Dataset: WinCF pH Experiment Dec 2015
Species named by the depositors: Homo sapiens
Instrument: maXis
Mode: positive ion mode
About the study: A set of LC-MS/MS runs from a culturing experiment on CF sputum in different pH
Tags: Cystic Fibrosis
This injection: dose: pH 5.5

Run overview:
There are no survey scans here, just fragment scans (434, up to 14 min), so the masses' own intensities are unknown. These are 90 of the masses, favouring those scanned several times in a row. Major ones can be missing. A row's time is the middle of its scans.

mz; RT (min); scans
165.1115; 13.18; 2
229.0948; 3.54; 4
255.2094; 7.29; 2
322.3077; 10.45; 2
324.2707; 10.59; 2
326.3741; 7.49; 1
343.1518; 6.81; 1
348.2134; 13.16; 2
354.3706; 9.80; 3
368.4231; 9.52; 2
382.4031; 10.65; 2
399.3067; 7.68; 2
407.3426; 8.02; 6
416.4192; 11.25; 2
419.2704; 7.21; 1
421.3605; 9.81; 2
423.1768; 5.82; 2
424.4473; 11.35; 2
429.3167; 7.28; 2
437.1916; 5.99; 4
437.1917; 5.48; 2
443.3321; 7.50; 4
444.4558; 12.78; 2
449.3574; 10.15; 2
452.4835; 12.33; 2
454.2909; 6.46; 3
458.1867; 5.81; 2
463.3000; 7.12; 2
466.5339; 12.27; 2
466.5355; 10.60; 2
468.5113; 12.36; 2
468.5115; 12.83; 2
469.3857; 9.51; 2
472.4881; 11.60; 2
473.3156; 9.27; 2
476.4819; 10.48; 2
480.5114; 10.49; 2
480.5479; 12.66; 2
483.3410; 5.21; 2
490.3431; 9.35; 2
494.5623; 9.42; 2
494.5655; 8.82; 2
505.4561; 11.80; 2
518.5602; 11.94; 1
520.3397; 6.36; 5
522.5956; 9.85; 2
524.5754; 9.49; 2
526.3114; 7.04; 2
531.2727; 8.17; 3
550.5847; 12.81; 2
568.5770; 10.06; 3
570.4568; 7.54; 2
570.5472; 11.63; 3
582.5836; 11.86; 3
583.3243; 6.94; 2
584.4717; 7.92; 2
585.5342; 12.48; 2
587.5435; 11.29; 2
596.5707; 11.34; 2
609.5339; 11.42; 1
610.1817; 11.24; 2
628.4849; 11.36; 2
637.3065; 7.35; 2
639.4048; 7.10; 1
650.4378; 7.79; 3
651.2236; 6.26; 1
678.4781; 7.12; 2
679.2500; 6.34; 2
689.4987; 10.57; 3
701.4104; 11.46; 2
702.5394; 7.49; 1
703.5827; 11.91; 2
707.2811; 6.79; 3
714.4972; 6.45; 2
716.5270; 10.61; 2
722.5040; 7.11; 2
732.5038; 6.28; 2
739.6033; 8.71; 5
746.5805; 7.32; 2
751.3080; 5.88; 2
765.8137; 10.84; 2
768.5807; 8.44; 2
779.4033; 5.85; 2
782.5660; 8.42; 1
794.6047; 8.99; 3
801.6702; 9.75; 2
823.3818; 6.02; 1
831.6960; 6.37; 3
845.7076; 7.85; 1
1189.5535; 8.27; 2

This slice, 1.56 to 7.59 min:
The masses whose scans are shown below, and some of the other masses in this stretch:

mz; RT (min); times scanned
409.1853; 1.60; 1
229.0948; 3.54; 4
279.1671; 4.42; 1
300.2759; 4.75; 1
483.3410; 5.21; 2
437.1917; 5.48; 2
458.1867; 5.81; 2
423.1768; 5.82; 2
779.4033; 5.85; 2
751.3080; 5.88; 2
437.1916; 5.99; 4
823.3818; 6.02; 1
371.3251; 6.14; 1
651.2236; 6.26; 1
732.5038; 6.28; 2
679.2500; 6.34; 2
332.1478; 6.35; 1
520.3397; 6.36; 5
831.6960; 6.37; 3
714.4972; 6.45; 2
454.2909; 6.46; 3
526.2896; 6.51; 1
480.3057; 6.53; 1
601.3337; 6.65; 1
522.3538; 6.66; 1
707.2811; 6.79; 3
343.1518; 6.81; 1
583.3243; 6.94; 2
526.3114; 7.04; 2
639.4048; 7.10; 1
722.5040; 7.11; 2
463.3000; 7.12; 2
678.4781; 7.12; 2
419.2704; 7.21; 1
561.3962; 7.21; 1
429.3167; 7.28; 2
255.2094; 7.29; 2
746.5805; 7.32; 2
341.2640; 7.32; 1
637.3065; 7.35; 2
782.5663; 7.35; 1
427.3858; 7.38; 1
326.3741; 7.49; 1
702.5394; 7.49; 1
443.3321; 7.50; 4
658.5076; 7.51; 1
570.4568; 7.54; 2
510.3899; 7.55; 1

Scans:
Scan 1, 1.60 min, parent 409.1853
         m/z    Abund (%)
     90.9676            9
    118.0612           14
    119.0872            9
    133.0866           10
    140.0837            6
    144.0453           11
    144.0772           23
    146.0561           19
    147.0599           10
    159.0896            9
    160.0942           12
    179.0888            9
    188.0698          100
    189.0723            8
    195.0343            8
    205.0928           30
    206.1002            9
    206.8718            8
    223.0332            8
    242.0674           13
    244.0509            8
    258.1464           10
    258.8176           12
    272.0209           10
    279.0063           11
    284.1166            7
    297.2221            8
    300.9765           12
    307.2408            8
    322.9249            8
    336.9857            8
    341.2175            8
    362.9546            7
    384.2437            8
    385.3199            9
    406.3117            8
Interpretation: C22H25N4O4+; most likely C22H24N4O4 as [M+H]+. No structure assigned.
Peak assignments:
m/z 118.0612 C3H8N3O2+
m/z 146.0561 C4H8N3O3+
m/z 188.0698 C11H10NO2+
m/z 205.0928 C6H13N4O4+
m/z 242.0674 C13H10N2O3+•
m/z 284.1166 C19H14N3+

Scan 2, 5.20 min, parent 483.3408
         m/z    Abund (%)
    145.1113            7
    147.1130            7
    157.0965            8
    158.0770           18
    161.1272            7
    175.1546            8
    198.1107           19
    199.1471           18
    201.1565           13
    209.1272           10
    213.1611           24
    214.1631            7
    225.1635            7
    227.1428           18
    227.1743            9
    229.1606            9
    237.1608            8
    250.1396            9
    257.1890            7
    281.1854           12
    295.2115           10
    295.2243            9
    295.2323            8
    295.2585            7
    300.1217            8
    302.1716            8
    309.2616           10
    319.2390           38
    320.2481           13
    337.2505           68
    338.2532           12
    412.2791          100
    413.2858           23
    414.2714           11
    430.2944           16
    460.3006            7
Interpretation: Tentative: glycocholic acid (C26H43NO6, [M+NH4]+), CC(CCC(=O)NCC(=O)O)C1CCC2C3C(O)CC4CC(O)CCC4(C)C3CC(O)C12C, or a close isomer. (Lipids and lipid-like molecules > Steroids and steroid derivatives).
Peak assignments:
m/z 147.1130 C6H15N2O2+
m/z 157.0965 C7H13N2O2+
m/z 161.1272 C7H17N2O2+
m/z 198.1107 C10H16NO3+
m/z 199.1471 C15H19+
m/z 209.1272 C11H17N2O2+
m/z 225.1635 C17H21+
m/z 227.1428 C16H19O+
m/z 227.1743 C12H23N2O2+
m/z 295.2115 C14H31O6+
m/z 320.2481 C24H32+•
m/z 337.2505 C24H33O+
m/z 412.2791 C23H40O6+•
m/z 413.2858 C23H41O6+ (loss of C3H6N2)
m/z 430.2944 C26H40NO4+ (loss of 2 H2O + NH3)

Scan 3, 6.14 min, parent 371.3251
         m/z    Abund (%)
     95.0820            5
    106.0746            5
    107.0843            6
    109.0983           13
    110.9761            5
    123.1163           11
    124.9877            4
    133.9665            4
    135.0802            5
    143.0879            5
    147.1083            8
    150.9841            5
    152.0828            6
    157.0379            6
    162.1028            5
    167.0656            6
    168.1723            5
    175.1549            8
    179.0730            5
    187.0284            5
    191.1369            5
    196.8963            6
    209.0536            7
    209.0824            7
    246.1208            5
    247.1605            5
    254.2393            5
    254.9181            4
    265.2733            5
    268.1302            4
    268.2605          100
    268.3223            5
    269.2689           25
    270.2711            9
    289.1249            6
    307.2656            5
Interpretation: The ion is C21H43N2O3+.
Peak assignments:
m/z 107.0843 C8H11+
m/z 123.1163 C9H15+
m/z 135.0802 C9H11O+
m/z 191.1369 C8H19N2O3+
m/z 268.2605 C17H34NO+

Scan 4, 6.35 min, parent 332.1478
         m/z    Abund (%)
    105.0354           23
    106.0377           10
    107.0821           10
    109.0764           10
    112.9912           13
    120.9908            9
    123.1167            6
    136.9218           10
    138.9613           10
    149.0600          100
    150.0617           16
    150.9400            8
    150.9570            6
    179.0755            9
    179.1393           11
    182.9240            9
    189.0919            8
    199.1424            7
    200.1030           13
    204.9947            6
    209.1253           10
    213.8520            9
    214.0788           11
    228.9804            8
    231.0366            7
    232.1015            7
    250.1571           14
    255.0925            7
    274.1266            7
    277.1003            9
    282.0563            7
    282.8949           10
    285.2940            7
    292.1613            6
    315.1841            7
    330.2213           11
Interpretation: The ion is C18H22NO5+.

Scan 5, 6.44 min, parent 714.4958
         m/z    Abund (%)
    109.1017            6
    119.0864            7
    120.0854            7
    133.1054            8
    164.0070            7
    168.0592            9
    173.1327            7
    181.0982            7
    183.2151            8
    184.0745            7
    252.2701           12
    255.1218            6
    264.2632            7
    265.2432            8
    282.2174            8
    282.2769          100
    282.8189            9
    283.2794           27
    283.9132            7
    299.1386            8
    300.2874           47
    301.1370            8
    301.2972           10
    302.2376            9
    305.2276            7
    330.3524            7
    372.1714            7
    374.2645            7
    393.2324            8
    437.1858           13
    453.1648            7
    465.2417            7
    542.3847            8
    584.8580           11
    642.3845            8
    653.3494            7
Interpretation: Low-mass fragments fit 173.1327 C13H17+, 109.1017 C8H13+.

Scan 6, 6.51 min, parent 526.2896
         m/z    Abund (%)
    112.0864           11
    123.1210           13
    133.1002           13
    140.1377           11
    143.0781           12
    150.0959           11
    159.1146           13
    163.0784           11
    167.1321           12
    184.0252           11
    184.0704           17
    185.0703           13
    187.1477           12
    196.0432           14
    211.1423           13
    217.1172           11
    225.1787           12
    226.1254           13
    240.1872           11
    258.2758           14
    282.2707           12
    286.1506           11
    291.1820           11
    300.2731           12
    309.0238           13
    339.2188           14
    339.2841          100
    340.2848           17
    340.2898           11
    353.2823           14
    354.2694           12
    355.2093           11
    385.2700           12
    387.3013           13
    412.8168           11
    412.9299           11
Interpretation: Neutral losses: C2H8NO4P to 385.2700. Low-mass fragments fit 133.1002 C10H13+.

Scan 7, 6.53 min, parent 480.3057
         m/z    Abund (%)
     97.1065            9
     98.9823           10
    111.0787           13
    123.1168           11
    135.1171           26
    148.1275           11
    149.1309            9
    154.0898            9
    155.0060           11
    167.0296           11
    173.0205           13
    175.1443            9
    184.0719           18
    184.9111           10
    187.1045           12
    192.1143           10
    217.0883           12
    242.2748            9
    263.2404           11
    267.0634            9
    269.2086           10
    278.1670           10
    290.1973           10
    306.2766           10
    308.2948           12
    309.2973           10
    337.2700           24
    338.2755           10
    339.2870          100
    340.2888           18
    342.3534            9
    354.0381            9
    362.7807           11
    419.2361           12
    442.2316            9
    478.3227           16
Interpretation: Best ion formula, uncertain: C23H47NO7P+. Likely class: Glycerophospholipids.
Peak assignments:
m/z 123.1168 C9H15+
m/z 135.1171 C10H15+
m/z 149.1309 C11H17+
m/z 173.0205 C3H10O6P+
m/z 267.0634 C9H16O7P+
m/z 269.2086 C16H29O3+
m/z 306.2766 C20H36NO+
m/z 308.2948 C20H38NO+
m/z 339.2870 C21H39O3+

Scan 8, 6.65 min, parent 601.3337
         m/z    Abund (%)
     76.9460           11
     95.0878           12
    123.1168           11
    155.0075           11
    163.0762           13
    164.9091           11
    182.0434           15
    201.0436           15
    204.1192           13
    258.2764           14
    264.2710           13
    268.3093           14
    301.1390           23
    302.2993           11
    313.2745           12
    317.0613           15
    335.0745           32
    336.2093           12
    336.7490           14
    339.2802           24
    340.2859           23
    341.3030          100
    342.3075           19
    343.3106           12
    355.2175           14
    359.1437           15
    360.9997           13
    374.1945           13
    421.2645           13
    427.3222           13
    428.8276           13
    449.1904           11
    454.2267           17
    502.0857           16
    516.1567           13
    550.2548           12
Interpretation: Tentatively the lipid LPI 18:0 (C27H53O12P, [M+H]+).

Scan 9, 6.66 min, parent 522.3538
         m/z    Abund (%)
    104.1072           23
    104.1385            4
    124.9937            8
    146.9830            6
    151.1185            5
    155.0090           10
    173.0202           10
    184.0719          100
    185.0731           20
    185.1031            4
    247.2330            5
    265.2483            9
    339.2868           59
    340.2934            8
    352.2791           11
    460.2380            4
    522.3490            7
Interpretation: The ion is C26H53NO7P+. Likely class: Glycerophospholipids.
Peak assignments:
m/z 104.1072 C5H14NO+
m/z 146.9830 C4H4O4P+
m/z 155.0090 C3H8O5P+
m/z 173.0202 C3H10O6P+
m/z 339.2868 C21H39O3+
m/z 522.3490 C26H53NO7P+ precursor

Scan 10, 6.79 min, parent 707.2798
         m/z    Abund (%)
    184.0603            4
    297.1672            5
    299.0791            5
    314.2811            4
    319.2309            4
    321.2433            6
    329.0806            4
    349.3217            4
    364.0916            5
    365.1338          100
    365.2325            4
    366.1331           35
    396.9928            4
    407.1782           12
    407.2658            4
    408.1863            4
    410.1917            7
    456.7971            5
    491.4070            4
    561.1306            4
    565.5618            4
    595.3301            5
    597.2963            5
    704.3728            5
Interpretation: C40H44NaO10+; most likely C20H22O5 as [2M+Na]+. No structure assigned. This ion alone may not settle the call.
Peak assignments:
m/z 321.2433 C20H33O3+
m/z 329.0806 C21H13O4+
m/z 365.2325 C21H33O5+

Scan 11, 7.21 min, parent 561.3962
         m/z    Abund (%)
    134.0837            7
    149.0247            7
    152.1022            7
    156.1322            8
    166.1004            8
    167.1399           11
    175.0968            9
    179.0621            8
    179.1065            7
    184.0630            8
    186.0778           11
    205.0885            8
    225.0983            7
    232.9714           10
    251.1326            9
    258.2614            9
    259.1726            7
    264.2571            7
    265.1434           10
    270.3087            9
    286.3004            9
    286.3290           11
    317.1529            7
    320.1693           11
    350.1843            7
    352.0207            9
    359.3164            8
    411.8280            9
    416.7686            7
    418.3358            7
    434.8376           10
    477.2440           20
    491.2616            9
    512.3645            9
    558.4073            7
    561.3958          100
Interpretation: Best ion formula, uncertain: C28H58NaO9+. This ion alone may not settle the call.

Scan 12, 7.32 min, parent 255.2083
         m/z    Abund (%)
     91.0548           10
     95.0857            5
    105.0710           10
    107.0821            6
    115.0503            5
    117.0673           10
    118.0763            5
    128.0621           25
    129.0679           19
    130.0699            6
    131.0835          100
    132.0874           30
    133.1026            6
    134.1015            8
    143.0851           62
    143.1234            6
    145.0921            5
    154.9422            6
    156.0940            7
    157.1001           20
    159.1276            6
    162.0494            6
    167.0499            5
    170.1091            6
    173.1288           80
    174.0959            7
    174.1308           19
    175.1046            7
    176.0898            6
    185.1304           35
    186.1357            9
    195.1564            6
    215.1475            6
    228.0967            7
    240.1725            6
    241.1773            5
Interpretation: Best ion formula, uncertain: C19H27+. This scan alone may not settle the call. Much of the strong signal is not assigned to this ion.

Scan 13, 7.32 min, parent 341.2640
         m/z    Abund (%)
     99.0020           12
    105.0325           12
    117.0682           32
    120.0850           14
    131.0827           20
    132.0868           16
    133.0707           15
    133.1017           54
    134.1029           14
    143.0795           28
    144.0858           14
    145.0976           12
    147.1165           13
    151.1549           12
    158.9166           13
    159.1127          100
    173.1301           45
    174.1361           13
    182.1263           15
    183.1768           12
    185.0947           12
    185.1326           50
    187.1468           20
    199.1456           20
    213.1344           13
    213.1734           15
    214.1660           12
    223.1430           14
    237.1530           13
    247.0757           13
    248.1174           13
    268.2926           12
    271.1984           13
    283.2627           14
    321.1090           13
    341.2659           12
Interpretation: Low-mass fragments fit 133.1017 C10H13+.

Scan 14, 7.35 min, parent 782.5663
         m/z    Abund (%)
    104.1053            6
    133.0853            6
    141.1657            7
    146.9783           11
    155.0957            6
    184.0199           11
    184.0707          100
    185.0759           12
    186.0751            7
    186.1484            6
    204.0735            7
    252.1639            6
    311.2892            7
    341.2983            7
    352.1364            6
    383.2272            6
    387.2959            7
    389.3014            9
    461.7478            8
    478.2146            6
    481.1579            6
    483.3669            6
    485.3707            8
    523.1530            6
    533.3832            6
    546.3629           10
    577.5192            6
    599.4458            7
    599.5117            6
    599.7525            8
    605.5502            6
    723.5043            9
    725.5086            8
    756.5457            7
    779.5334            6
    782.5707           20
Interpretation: The ion is C44H81NO8P+.

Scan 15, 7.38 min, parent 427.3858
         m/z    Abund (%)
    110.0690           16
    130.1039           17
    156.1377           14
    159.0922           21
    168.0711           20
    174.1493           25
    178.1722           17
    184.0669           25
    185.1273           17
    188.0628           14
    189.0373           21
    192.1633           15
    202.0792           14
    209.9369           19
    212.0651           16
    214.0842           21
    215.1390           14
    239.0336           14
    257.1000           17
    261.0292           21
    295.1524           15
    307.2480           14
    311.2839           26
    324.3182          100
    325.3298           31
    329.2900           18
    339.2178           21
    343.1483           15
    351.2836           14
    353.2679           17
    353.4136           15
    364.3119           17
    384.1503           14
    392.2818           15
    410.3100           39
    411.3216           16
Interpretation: Best ion formula, uncertain: C25H51N2O3+. This scan alone may not settle the call. Much of the strong signal is not assigned to this ion.

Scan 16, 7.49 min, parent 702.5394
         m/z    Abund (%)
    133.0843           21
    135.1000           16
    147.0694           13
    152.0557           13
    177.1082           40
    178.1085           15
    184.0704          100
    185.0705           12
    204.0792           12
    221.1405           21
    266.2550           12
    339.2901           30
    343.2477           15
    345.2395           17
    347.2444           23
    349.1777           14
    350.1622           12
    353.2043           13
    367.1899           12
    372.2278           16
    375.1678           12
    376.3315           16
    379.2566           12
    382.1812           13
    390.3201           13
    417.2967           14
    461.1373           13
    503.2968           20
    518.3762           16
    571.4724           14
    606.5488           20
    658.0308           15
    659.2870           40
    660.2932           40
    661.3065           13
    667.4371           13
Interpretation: Best ion formula, uncertain: C39H77NO7P+.

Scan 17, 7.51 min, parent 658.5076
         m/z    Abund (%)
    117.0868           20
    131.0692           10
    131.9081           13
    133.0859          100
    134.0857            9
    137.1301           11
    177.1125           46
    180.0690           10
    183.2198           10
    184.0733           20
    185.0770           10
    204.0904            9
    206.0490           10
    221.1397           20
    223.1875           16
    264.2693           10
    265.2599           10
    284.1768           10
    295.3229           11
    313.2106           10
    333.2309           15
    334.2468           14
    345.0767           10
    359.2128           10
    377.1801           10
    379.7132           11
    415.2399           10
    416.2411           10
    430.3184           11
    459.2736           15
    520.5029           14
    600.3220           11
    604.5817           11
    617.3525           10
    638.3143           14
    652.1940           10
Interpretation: C33H72NO11+; most likely C33H68O11 as [M+NH4]+. No structure assigned.
Peak assignments:
m/z 131.0692 C6H11O3+
m/z 133.0859 C6H13O3+
m/z 177.1125 C8H17O4+
m/z 221.1397 C13H19NO2+•
m/z 264.2693 C18H34N+
m/z 284.1768 C19H24O2+•
m/z 333.2309 C20H31NO3+•
m/z 334.2468 C21H34O3+•
Chance of each structure for C33H68O11 [M+NH4]+:
C13-Alcohol-10-ethoxylate, CCCCCCCCCCCCCOCCOCCOCCOCCOCCOCCOCCOCCOCCOCCO: 0.18
CCCCCCCOCCOCCOCCOCCOCC(O)COCCOCCOCCOCCOCCCCCCC: 0.05
CCCCCCCCCCCC(C)OCCOCCOCCOCCOCCOCCOCCOCCOCCOCCO: 0.04
CCCCCCCOCCOCCOCCOCCOCCOCCOCCOCCOCCOCCOCCCCCC: 0.04
other: 0.69

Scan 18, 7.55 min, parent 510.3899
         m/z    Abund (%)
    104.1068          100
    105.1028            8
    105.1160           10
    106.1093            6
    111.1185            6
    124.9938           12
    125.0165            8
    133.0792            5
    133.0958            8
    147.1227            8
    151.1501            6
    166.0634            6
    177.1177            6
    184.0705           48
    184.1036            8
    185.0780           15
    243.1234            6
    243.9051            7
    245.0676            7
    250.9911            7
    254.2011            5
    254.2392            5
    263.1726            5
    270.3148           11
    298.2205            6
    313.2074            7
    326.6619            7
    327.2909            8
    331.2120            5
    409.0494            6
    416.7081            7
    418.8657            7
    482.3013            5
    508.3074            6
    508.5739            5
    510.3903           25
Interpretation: C26H57NO6P+; most likely C26H56NO6P as [M+H]+. No structure assigned. Likely class: Glycerophospholipids.
Peak assignments:
m/z 104.1068 C5H14NO+
m/z 270.3148 C18H40N+
m/z 510.3903 C26H57NO6P+ precursor

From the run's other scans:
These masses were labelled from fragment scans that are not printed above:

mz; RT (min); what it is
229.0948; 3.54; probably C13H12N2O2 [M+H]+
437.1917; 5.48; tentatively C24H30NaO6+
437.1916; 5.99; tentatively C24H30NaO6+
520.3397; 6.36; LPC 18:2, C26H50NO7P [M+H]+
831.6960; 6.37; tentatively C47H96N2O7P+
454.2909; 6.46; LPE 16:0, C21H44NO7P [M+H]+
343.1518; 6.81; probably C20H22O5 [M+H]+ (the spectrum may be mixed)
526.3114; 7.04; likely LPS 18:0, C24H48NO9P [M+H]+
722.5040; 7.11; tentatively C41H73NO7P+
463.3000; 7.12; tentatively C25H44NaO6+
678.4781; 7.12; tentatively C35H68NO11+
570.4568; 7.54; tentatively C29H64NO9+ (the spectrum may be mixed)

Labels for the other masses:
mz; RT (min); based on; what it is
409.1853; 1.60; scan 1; probably C22H24N4O4 [M+H]+
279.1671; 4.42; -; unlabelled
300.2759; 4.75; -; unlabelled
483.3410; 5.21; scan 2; tentatively glycocholic acid or an isomer, C26H43NO6 [M+NH4]+
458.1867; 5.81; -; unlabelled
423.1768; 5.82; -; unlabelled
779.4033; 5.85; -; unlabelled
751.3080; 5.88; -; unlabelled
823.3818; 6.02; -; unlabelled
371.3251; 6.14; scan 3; C21H43N2O3+
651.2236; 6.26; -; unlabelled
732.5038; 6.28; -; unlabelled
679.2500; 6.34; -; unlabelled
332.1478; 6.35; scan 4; probably C18H22NO5+
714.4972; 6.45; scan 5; unlabelled
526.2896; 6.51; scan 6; unlabelled
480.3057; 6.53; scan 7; tentatively C23H47NO7P+
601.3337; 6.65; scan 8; tentatively LPI 18:0, C27H53O12P [M+H]+
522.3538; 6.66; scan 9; C26H53NO7P+
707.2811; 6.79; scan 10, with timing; probably [2M+Na]+ of the molecule that gives 343.1518 (C20H22O5)
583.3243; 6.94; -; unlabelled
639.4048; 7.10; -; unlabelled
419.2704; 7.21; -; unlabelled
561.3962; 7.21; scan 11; tentatively C28H58NaO9+
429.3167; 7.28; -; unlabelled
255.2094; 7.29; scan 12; tentatively C19H27+ (the spectrum may be mixed)
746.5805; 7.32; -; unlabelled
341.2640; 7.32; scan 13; unlabelled
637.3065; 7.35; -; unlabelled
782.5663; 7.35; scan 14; probably C44H81NO8P+
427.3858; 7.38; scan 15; tentatively C25H51N2O3+ (the spectrum may be mixed)
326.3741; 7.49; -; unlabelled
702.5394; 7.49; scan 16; tentatively C39H77NO7P+
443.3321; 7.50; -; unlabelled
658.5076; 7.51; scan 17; probably C33H68O11 [M+NH4]+
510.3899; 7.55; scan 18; probably C26H56NO6P [M+H]+

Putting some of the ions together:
- At 6.81 min, 2 masses probably come from one molecule, C20H22O5: 343.1518 [M+H]+ and 707.2811 [2M+Na]+.